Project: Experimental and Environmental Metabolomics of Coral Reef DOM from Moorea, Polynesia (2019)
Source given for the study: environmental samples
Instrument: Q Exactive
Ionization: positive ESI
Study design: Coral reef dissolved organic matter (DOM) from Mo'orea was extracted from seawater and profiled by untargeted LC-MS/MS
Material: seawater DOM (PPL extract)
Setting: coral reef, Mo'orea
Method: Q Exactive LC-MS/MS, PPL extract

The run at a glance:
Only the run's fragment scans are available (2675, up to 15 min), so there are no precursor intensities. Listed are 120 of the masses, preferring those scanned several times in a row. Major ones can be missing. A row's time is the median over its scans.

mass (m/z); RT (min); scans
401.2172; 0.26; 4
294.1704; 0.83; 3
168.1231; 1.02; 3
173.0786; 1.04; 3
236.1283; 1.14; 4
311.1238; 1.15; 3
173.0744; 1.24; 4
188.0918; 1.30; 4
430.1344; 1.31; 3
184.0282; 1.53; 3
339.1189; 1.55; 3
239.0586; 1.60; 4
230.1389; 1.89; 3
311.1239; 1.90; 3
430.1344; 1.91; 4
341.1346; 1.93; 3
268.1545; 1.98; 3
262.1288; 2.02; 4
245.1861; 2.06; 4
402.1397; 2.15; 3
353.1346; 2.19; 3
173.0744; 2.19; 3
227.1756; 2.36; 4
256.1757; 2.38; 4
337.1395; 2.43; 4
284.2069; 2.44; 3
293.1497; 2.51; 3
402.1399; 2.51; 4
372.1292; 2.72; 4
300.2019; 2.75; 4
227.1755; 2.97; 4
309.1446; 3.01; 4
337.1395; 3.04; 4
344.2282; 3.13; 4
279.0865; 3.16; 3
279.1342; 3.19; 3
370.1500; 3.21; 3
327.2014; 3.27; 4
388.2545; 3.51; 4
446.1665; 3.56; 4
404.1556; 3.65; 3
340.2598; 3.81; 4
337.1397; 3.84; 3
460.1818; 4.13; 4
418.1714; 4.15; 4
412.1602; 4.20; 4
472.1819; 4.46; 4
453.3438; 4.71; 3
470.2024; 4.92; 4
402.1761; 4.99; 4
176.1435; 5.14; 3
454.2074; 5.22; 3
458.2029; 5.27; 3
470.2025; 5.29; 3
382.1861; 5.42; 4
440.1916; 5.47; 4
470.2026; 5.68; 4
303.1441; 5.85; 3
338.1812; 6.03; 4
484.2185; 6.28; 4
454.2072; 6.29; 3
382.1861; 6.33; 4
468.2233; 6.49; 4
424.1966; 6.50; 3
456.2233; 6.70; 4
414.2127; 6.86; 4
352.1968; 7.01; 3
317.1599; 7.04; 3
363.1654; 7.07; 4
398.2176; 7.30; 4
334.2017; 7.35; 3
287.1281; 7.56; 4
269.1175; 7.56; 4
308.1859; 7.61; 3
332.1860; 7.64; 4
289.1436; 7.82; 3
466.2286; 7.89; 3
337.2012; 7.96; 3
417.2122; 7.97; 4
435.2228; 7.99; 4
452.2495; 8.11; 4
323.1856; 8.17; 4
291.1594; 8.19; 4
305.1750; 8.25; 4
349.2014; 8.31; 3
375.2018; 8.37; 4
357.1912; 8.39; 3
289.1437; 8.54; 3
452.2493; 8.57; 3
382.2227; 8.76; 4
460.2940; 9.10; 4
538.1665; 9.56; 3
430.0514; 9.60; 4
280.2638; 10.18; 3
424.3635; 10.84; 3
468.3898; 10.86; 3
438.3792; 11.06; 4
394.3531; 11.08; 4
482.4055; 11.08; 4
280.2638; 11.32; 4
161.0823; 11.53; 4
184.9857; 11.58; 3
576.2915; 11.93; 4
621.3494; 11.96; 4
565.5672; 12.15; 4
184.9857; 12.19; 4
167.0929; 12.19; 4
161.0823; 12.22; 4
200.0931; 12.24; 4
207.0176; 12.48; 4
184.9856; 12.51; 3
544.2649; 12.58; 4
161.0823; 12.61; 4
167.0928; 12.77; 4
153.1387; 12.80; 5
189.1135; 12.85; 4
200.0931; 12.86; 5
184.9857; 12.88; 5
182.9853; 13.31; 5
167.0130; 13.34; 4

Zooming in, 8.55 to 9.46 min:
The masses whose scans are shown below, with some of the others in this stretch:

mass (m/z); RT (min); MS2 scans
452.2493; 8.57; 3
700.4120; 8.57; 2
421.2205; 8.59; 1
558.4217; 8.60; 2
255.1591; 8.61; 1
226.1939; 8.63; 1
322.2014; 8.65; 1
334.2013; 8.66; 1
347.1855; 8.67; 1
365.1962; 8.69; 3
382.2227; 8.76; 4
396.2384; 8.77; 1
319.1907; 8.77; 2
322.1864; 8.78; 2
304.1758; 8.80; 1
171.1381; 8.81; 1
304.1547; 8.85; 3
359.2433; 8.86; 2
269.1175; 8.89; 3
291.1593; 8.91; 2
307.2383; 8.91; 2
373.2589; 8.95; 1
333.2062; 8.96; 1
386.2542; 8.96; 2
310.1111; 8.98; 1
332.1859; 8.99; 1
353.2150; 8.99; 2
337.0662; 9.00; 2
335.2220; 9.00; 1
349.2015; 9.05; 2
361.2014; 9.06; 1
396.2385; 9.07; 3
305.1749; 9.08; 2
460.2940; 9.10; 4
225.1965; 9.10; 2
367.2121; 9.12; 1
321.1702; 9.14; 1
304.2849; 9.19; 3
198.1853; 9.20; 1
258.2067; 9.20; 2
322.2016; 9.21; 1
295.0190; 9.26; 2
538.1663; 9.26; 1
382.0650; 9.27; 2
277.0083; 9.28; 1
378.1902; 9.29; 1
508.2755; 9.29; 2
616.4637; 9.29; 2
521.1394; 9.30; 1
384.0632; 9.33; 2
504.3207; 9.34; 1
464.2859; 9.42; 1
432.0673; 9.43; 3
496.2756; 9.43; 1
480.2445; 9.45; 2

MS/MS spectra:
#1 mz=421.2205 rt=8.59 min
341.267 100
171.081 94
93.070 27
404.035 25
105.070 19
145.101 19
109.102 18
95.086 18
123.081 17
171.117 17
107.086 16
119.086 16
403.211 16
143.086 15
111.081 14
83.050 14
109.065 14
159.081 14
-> Likely formula C21H34O7 ([M+Na]+, ion C21H34NaO7+). This ion alone may not settle the call. Confidence 0.81.
Peak formulas, by exact mass: 171.117 C13H15+ | 171.081 C12H11O+ | 159.081 C11H11O+ | 145.101 C11H13+ | 143.086 C11H11+ | 123.081 C8H11O+ | 119.086 C9H11+ | 111.081 C7H11O+ | 109.102 C8H13+ | 109.065 C7H9O+ | 107.086 C8H11+ | 105.070 C8H9+ | 95.086 C7H11+ | 93.070 C7H9+ | 83.050 C5H7O+

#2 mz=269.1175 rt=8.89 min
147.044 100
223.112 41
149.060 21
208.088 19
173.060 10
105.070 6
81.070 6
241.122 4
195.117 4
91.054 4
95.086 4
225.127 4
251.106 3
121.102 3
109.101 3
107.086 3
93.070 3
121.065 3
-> The ion is C17H17O3+. Confidence 1.00.
Peak formulas, by exact mass: 241.122 C16H17O2+ (loss of CO) | 223.112 C16H15O+ (loss of CH2O2) | 208.088 C15H12O+• | 195.117 C15H15+ (loss of C2H2O3) | 173.060 C11H9O2+ (loss of C6H8O) | 149.060 C9H9O2+ (loss of C8H8O) | 147.044 C9H7O2+ (loss of C8H10O) | 105.070 C8H9+ (loss of C9H8O3) | 81.070 C6H9+ (loss of C11H8O3)

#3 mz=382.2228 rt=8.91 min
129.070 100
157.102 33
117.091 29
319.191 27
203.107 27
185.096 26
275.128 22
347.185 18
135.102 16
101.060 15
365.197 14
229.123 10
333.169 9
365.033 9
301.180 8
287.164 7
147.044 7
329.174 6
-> Likely formula C20H28O6 ([M+NH4]+, ion C20H32NO6+). Confidence 0.96.
Peak formulas, by exact mass: 365.197 C20H29O6+ (loss of NH3) | 347.185 C20H27O5+ (loss of H2O + NH3) | 333.169 C19H25O5+ | 329.174 C20H25O4+ (loss of 2 H2O + NH3) | 319.191 C19H27O4+ (loss of CH5NO2) | 301.180 C19H25O3+ | 287.164 C18H23O3+ | 203.107 C13H15O2+ (loss of C7H17NO4) | 185.096 C13H13O+ | 157.102 C12H13+ | 147.044 C9H7O2+ | 135.102 C6H15O3+ | 129.070 C10H9+ | 117.091 C6H13O2+ | 101.060 C5H9O2+

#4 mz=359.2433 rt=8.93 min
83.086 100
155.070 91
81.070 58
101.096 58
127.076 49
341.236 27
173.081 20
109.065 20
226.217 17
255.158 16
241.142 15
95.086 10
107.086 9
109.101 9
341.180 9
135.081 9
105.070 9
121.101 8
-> Likely formula C19H34O6 ([M+H]+, ion C19H35O6+). Confidence 0.83.
Peak formulas, by exact mass: 255.158 C14H23O4+ (loss of C5H12O2) | 173.081 C8H13O4+ (loss of C11H22O2) | 155.070 C8H11O3+ | 135.081 C9H11O+ | 127.076 C7H11O2+ | 121.101 C9H13+ | 109.101 C8H13+ | 109.065 C7H9O+ | 107.086 C8H11+ | 105.070 C8H9+ | 101.096 C6H13O+ | 95.086 C7H11+ | 83.086 C6H11+ | 81.070 C6H9+

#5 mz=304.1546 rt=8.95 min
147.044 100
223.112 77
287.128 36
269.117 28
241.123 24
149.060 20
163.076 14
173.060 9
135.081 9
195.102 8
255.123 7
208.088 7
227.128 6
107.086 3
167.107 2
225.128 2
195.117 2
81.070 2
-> Likely formula C17H18O4 ([M+NH4]+, ion C17H22NO4+). Confidence 0.94.
Peak formulas, by exact mass: 287.128 C17H19O4+ (loss of NH3) | 269.117 C17H17O3+ (loss of H2O + NH3) | 241.123 C16H17O2+ (loss of CH5NO2) | 227.128 C12H19O4+ (loss of C5H3N) | 223.112 C16H15O+ | 195.102 C11H15O3+ (loss of C6H7NO) | 173.060 C11H9O2+ (loss of C6H13NO2) | 163.076 C10H11O2+ (loss of C7H11NO2) | 149.060 C9H9O2+ (loss of C8H13NO2) | 147.044 C9H7O2+ (loss of C8H15NO2) | 135.081 C9H11O+ (loss of C8H11NO3)

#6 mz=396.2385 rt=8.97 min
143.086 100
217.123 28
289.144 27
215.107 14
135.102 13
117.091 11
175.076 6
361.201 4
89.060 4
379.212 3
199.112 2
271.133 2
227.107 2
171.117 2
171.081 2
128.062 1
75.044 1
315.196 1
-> Likely formula C21H30O6 ([M+NH4]+, ion C21H34NO6+). Confidence 0.93.
Peak formulas, by exact mass: 217.123 C14H17O2+ (loss of C7H17NO4) | 215.107 C14H15O2+ | 175.076 C11H11O2+ | 143.086 C11H11+ | 135.102 C6H15O3+ | 117.091 C6H13O2+

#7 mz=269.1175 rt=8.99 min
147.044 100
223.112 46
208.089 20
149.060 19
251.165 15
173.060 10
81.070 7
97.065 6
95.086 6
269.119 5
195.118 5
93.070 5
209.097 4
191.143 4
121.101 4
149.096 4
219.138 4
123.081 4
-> The ion is C17H17O3+. Confidence 1.00.
Peak formulas, by exact mass: 269.119 C17H17O3+ precursor | 223.112 C16H15O+ (loss of CH2O2) | 209.097 C15H13O+ (loss of C2H4O2) | 208.089 C15H12O+• | 195.118 C15H15+ (loss of C2H2O3) | 173.060 C11H9O2+ (loss of C6H8O) | 149.060 C9H9O2+ (loss of C8H8O) | 147.044 C9H7O2+ (loss of C8H10O) | 97.065 C6H9O+ (loss of C11H8O2) | 95.086 C7H11+ (loss of C10H6O3) | 93.070 C7H9+ (loss of C10H8O3) | 81.070 C6H9+ (loss of C11H8O3)

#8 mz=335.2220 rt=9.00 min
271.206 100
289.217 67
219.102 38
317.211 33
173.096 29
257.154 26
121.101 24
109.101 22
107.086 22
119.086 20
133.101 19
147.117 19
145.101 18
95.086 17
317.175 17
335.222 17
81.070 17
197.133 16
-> The ion is C20H31O4+. Confidence 1.00.
Peak formulas, by exact mass: 335.222 C20H31O4+ precursor | 317.211 C20H29O3+ (loss of H2O) | 289.217 C19H29O2+ (loss of CH2O2) | 271.206 C19H27O+ (loss of CH2O2 + H2O) | 257.154 C17H21O2+ | 219.102 C13H15O3+ (loss of C7H16O) | 173.096 C12H13O+ (loss of C8H18O3) | 147.117 C11H15+ (loss of C9H16O4) | 145.101 C11H13+ (loss of C9H18O4) | 133.101 C10H13+ | 121.101 C9H13+ | 119.086 C9H11+ | 109.101 C8H13+ | 107.086 C8H11+ | 95.086 C7H11+ | 81.070 C6H9+

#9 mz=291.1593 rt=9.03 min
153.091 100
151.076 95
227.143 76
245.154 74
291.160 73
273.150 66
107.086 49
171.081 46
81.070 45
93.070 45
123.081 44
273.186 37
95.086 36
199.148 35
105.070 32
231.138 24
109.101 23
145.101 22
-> The ion is C17H23O4+. Confidence 1.00.
Peak formulas, by exact mass: 291.160 C17H23O4+ precursor | 245.154 C16H21O2+ (loss of CH2O2) | 231.138 C15H19O2+ (loss of C2H4O2) | 227.143 C16H19O+ (loss of CH2O2 + H2O) | 199.148 C15H19+ (loss of C2H4O4) | 171.081 C12H11O+ (loss of C5H12O3) | 153.091 C9H13O2+ (loss of C8H10O2) | 151.076 C9H11O2+ (loss of C8H12O2) | 145.101 C11H13+ (loss of C6H10O4) | 123.081 C8H11O+ (loss of C9H12O3) | 109.101 C8H13+ (loss of C9H10O4) | 107.086 C8H11+ (loss of C9H12O4) | 105.070 C8H9+ (loss of C9H14O4) | 95.086 C7H11+ (loss of C10H12O4) | 93.070 C7H9+ (loss of C10H14O4) | 81.070 C6H9+

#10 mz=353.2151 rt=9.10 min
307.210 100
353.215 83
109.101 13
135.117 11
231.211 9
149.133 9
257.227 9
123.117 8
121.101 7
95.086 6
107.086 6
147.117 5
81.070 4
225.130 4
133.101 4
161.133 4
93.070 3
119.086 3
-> Likely formula C20H32O3S ([M+H]+, ion C20H33O3S+). Confidence 0.88.
Peak formulas, by exact mass: 353.215 C20H33O3S+ precursor | 307.210 C19H31OS+ (loss of CH2O2) | 257.227 C19H29+ (loss of CH4O3S) | 231.211 C17H27+ (loss of C3H6O3S) | 149.133 C11H17+ | 147.117 C11H15+ | 135.117 C10H15+ | 123.117 C9H15+ | 121.101 C9H13+ | 109.101 C8H13+ | 107.086 C8H11+ | 95.086 C7H11+ | 81.070 C6H9+

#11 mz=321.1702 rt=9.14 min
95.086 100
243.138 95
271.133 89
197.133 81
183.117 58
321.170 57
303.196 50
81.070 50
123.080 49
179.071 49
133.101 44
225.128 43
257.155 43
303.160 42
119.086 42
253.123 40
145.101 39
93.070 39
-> The ion is C18H25O5+. Confidence 1.00.
Peak formulas, by exact mass: 321.170 C18H25O5+ precursor | 303.160 C18H23O4+ (loss of H2O) | 271.133 C17H19O3+ | 257.155 C17H21O2+ (loss of CH2O2 + H2O) | 253.123 C17H17O2+ | 243.138 C16H19O2+ (loss of C2H6O3) | 225.128 C16H17O+ | 197.133 C15H17+ (loss of C3H8O5) | 183.117 C14H15+ (loss of C4H10O5) | 179.071 C10H11O3+ (loss of C8H14O2) | 145.101 C11H13+ (loss of C7H12O5) | 133.101 C10H13+ (loss of C8H12O5) | 123.080 C8H11O+ (loss of C10H14O4) | 119.086 C9H11+ | 95.086 C7H11+ | 93.070 C7H9+ | 81.070 C6H9+

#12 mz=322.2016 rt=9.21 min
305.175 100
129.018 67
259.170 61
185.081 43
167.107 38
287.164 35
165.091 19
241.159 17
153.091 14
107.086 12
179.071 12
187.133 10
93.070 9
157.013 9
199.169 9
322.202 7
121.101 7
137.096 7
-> Likely formula C18H24O4 ([M+NH4]+, ion C18H28NO4+). Confidence 0.99.
Peak formulas, by exact mass: 322.202 C18H28NO4+ precursor | 305.175 C18H25O4+ (loss of NH3) | 287.164 C18H23O3+ (loss of H2O + NH3) | 259.170 C17H23O2+ (loss of CH5NO2) | 241.159 C17H21O+ | 199.169 C12H23O2+ (loss of C6H5NO2) | 187.133 C10H19O3+ (loss of C8H9NO) | 185.081 C9H13O4+ (loss of C9H15N) | 179.071 C10H11O3+ (loss of C8H17NO) | 167.107 C10H15O2+ (loss of C8H13NO2) | 165.091 C10H13O2+ (loss of C8H15NO2) | 153.091 C9H13O2+ (loss of C9H15NO2) | 137.096 C9H13O+ (loss of C9H15NO3) | 129.018 C5H5O4+ (loss of C13H23N) | 121.101 C9H13+ | 107.086 C8H11+ | 93.070 C7H9+

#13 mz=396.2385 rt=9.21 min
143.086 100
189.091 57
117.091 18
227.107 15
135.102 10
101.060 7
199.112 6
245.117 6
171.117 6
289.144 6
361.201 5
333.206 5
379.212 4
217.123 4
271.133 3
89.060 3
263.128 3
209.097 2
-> Likely formula C21H30O6 ([M+NH4]+, ion C21H34NO6+). Confidence 0.85.
Peak formulas, by exact mass: 361.201 C21H29O5+ (loss of H2O + NH3) | 333.206 C20H29O4+ (loss of CH5NO2) | 199.112 C14H15O+ | 189.091 C12H13O2+ | 171.117 C13H15+ | 143.086 C11H11+ | 135.102 C6H15O3+ | 117.091 C6H13O2+ | 101.060 C5H9O2+

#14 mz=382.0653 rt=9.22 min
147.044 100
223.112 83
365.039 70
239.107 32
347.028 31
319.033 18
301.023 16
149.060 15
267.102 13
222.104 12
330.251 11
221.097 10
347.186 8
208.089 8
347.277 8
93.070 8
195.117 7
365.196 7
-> Likely formula C17H17BrO4 ([M+NH4]+, ion C17H21BrNO4+). Confidence 0.96.
Peak formulas, by exact mass: 365.039 C17H18BrO4+ (loss of NH3) | 347.028 C17H16BrO3+ (loss of H2O + NH3) | 319.033 C16H16BrO2+ (loss of CH5NO2) | 301.023 C16H14BrO+ | 239.107 C16H15O2+ | 223.112 C16H15O+ | 222.104 C16H14O+• | 221.097 C16H13O+ | 195.117 C15H15+ (loss of C2H6BrNO4) | 149.060 C9H9O2+ | 147.044 C9H7O2+ | 93.070 C7H9+

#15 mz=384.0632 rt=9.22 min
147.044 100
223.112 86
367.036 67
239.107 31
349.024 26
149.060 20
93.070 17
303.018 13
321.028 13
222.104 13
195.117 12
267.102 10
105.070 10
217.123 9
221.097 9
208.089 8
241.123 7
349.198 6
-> Ion formula probably C17H21BrNO4+. The selected precursor is its M+2 isotope peak. Confidence 0.64.

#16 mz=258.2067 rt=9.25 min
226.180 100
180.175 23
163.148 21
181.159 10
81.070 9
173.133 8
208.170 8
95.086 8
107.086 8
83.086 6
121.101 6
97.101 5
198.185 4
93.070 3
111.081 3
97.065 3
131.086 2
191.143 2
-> The ion is C14H28NO3+. Confidence 1.00. Likely class: Fatty Acyls.
Peak formulas, by exact mass: 226.180 C13H24NO2+ (loss of CH4O) | 208.170 C13H22NO+ | 198.185 C12H24NO+ (loss of C2H4O2) | 181.159 C12H21O+ (loss of C2H7NO2) | 180.175 C12H22N+ (loss of C2H6O3) | 173.133 C13H17+ | 163.148 C12H19+ | 121.101 C9H13+ | 107.086 C8H11+ | 97.101 C7H13+ (loss of C7H15NO3) | 95.086 C7H11+ (loss of C7H17NO3) | 83.086 C6H11+ (loss of C8H17NO3) | 81.070 C6H9+ (loss of C8H19NO3)

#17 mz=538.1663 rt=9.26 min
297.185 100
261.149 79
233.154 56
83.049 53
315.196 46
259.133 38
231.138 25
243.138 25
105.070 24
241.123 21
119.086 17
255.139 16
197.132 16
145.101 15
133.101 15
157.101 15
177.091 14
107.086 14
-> Fragments with one fitting formula: 157.101 C12H13+, 145.101 C11H13+, 133.101 C10H13+, 119.086 C9H11+, 107.086 C8H11+, 105.070 C8H9+, 83.049 C5H7O+. No formula scored well. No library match.

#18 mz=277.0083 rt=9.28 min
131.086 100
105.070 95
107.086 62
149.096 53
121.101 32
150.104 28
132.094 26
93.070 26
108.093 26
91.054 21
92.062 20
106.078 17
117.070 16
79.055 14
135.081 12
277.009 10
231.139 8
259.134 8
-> No formula scored well. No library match.

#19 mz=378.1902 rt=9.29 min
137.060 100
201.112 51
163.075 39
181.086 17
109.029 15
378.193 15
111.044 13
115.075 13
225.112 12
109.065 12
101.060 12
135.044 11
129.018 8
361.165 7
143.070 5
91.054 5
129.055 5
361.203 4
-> [M+NH4]+ of C20H24O6; best candidate, uncertain: Dibenzo-18-crown-6, c1ccc2c(c1)OCCOCCOc1ccccc1OCCOCCO2. Confidence 0.67.
Peak formulas, by exact mass: 378.193 C20H28NO6+ precursor | 361.165 C20H25O6+ (loss of NH3) | 225.112 C12H17O4+ (loss of C8H11NO2) | 201.112 C10H17O4+ (loss of C10H11NO2) | 181.086 C10H13O3+ (loss of C10H15NO3) | 163.075 C10H11O2+ | 143.070 C7H11O3+ | 137.060 C8H9O2+ | 135.044 C8H7O2+ | 129.055 C6H9O3+ | 129.018 C5H5O4+ | 115.075 C6H11O2+ | 111.044 C6H7O2+ | 109.065 C7H9O+ | 109.029 C6H5O2+ | 101.060 C5H9O2+ | 91.054 C7H7+
Possible structures for C20H24O6 [M+NH4]+ (probability): Dibenzo-18-crown-6, c1ccc2c(c1)OCCOCCOc1ccccc1OCCOCCO2, p=67% | c1ccc2c(c1)OCCOCCOCCOc1ccccc1OCCO2, p=7% | not listed, p=26%

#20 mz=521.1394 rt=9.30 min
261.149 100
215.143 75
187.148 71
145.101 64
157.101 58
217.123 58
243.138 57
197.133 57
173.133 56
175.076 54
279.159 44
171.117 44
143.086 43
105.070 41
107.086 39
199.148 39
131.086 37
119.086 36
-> Fragments with one fitting formula: 173.133 C13H17+, 171.117 C13H15+, 157.101 C12H13+, 145.101 C11H13+, 143.086 C11H11+, 131.086 C10H11+, 119.086 C9H11+, 107.086 C8H11+, 105.070 C8H9+. Formula candidates: C35H21O5+, score 0.19. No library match.

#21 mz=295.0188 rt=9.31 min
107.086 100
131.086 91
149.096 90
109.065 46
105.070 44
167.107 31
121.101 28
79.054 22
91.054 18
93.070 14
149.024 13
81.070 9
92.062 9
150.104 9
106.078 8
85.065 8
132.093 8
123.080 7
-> Fragments with one fitting formula: 93.070 C7H9+, 91.054 C7H7+, 85.065 C5H9O+, 81.070 C6H9+, 79.054 C6H7+. Often a marker: 91.054 (benzyl or tropylium); isomers are possible. No formula scored well. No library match.

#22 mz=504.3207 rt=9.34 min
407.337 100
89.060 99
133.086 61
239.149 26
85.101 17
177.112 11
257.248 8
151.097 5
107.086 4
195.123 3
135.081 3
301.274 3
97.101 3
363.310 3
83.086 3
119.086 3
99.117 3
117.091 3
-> [M+NH4]+ of C22H46O9S; probably C12-alkyl-5-ethoxy-sulfate, CCCCCCCCCCCCOCCOCCOCCOCCOCCOS(=O)(=O)O or a near isomer. Confidence 0.74.
Peak formulas, by exact mass: 407.337 C22H47O6+ (loss of H3NO3S) | 257.248 C16H33O2+ | 239.149 C10H23O6+ | 177.112 C8H17O4+ | 151.097 C6H15O4+ | 133.086 C6H13O3+ | 89.060 C4H9O2+ | 85.101 C6H13+

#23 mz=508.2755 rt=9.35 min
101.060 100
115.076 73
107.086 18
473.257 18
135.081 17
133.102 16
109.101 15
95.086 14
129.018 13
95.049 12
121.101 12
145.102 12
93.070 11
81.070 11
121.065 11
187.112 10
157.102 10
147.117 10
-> Ion formula probably C23H42NO11+. Confidence 0.54.
Peak formulas, by exact mass: 187.112 C13H15O+ | 157.102 C12H13+ | 147.117 C11H15+ | 145.102 C11H13+ | 135.081 C9H11O+ | 133.102 C10H13+ | 129.018 C5H5O4+ | 121.101 C9H13+ | 121.065 C8H9O+ | 115.076 C6H11O2+ | 109.101 C8H13+ | 107.086 C8H11+ | 101.060 C5H9O2+ | 95.086 C7H11+ | 95.049 C6H7O+ | 93.070 C7H9+ | 81.070 C6H9+

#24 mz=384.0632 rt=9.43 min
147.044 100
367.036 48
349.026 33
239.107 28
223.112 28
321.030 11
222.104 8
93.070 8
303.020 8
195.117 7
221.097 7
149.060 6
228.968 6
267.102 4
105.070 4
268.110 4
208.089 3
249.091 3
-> Precursor loses NH3 to 367.036, H2O + NH3 to 349.026. Formula candidates: C19H15NO6P+, score 0.79; C20H15ClNO5+, score 0.09. Assuming C19H15NO6P+: peaks explained: 367.036 C19H12O6P+, 349.026 C19H10O5P+, 267.102 C17H15O3+, 239.107 C16H15O2+, 223.112 C16H15O+, 221.097 C16H13O+, 149.060 C9H9O2+, 147.044 C9H7O2+, 105.070 C8H9+, 93.070 C7H9+. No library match.

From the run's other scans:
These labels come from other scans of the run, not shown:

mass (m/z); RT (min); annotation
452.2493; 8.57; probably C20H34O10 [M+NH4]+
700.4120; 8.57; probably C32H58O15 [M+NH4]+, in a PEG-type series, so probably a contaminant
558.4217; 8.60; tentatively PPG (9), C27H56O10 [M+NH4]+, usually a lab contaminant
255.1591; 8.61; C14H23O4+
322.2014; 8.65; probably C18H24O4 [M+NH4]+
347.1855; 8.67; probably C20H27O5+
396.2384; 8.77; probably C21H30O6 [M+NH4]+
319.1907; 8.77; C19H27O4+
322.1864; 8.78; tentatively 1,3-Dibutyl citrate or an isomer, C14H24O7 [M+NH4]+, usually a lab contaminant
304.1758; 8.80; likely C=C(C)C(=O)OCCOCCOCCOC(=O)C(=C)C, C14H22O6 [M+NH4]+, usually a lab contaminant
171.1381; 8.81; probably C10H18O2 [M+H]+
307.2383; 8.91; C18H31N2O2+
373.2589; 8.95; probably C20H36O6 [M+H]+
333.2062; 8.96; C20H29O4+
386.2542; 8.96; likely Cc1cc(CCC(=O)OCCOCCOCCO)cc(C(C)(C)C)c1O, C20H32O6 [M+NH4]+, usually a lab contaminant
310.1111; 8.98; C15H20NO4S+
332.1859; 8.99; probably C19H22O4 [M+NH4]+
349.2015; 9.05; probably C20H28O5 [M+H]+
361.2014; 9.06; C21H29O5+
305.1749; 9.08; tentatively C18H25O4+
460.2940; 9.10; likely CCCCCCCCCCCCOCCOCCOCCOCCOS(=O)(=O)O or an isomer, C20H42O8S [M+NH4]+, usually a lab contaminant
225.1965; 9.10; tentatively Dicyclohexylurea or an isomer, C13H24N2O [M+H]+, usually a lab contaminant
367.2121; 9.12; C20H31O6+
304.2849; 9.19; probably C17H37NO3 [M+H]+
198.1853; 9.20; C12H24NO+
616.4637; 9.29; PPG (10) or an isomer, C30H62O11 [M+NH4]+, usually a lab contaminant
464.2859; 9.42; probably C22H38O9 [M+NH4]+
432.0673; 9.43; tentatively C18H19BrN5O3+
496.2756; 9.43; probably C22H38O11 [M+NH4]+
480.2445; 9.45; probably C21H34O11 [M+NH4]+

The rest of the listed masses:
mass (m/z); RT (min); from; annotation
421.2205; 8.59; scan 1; probably C21H34O7 [M+Na]+
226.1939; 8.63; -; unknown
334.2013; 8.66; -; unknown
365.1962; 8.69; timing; probably [M+H]+ of the molecule that gives 382.2227 (C20H28O6)
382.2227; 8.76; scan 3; probably C20H28O6 [M+NH4]+
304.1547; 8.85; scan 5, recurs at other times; probably C17H18O4 [M+NH4]+ (perhaps background, or a peak's tail)
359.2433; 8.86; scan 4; probably C19H34O6 [M+H]+
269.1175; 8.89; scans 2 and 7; C17H17O3+
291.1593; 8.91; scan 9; C17H23O4+
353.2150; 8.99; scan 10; probably C20H32O3S [M+H]+
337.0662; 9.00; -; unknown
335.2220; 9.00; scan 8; C20H31O4+
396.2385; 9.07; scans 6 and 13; probably C21H30O6 [M+NH4]+
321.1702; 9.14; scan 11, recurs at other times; C18H25O5+ (perhaps background, or a peak's tail)
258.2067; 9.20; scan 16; C14H28NO3+
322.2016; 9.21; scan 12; probably C18H24O4 [M+NH4]+
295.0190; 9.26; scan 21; unknown
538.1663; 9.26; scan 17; unknown
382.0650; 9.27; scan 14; probably C17H17BrO4 [M+NH4]+
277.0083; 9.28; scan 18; unknown
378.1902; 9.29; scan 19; tentatively Dibenzo-18-crown-6, C20H24O6 [M+NH4]+, usually a lab contaminant
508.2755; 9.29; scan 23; tentatively C23H42NO11+
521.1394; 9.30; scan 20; unknown
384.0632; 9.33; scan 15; perhaps an isotope peak of C17H21BrNO4+
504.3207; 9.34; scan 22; likely C12-alkyl-5-ethoxy-sulfate or an isomer, C22H46O9S [M+NH4]+, usually a lab contaminant

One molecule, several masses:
- At 8.76 min, 2 masses probably come from one molecule, C20H28O6: 382.2227 [M+NH4]+ and 365.1962 [M+H]+.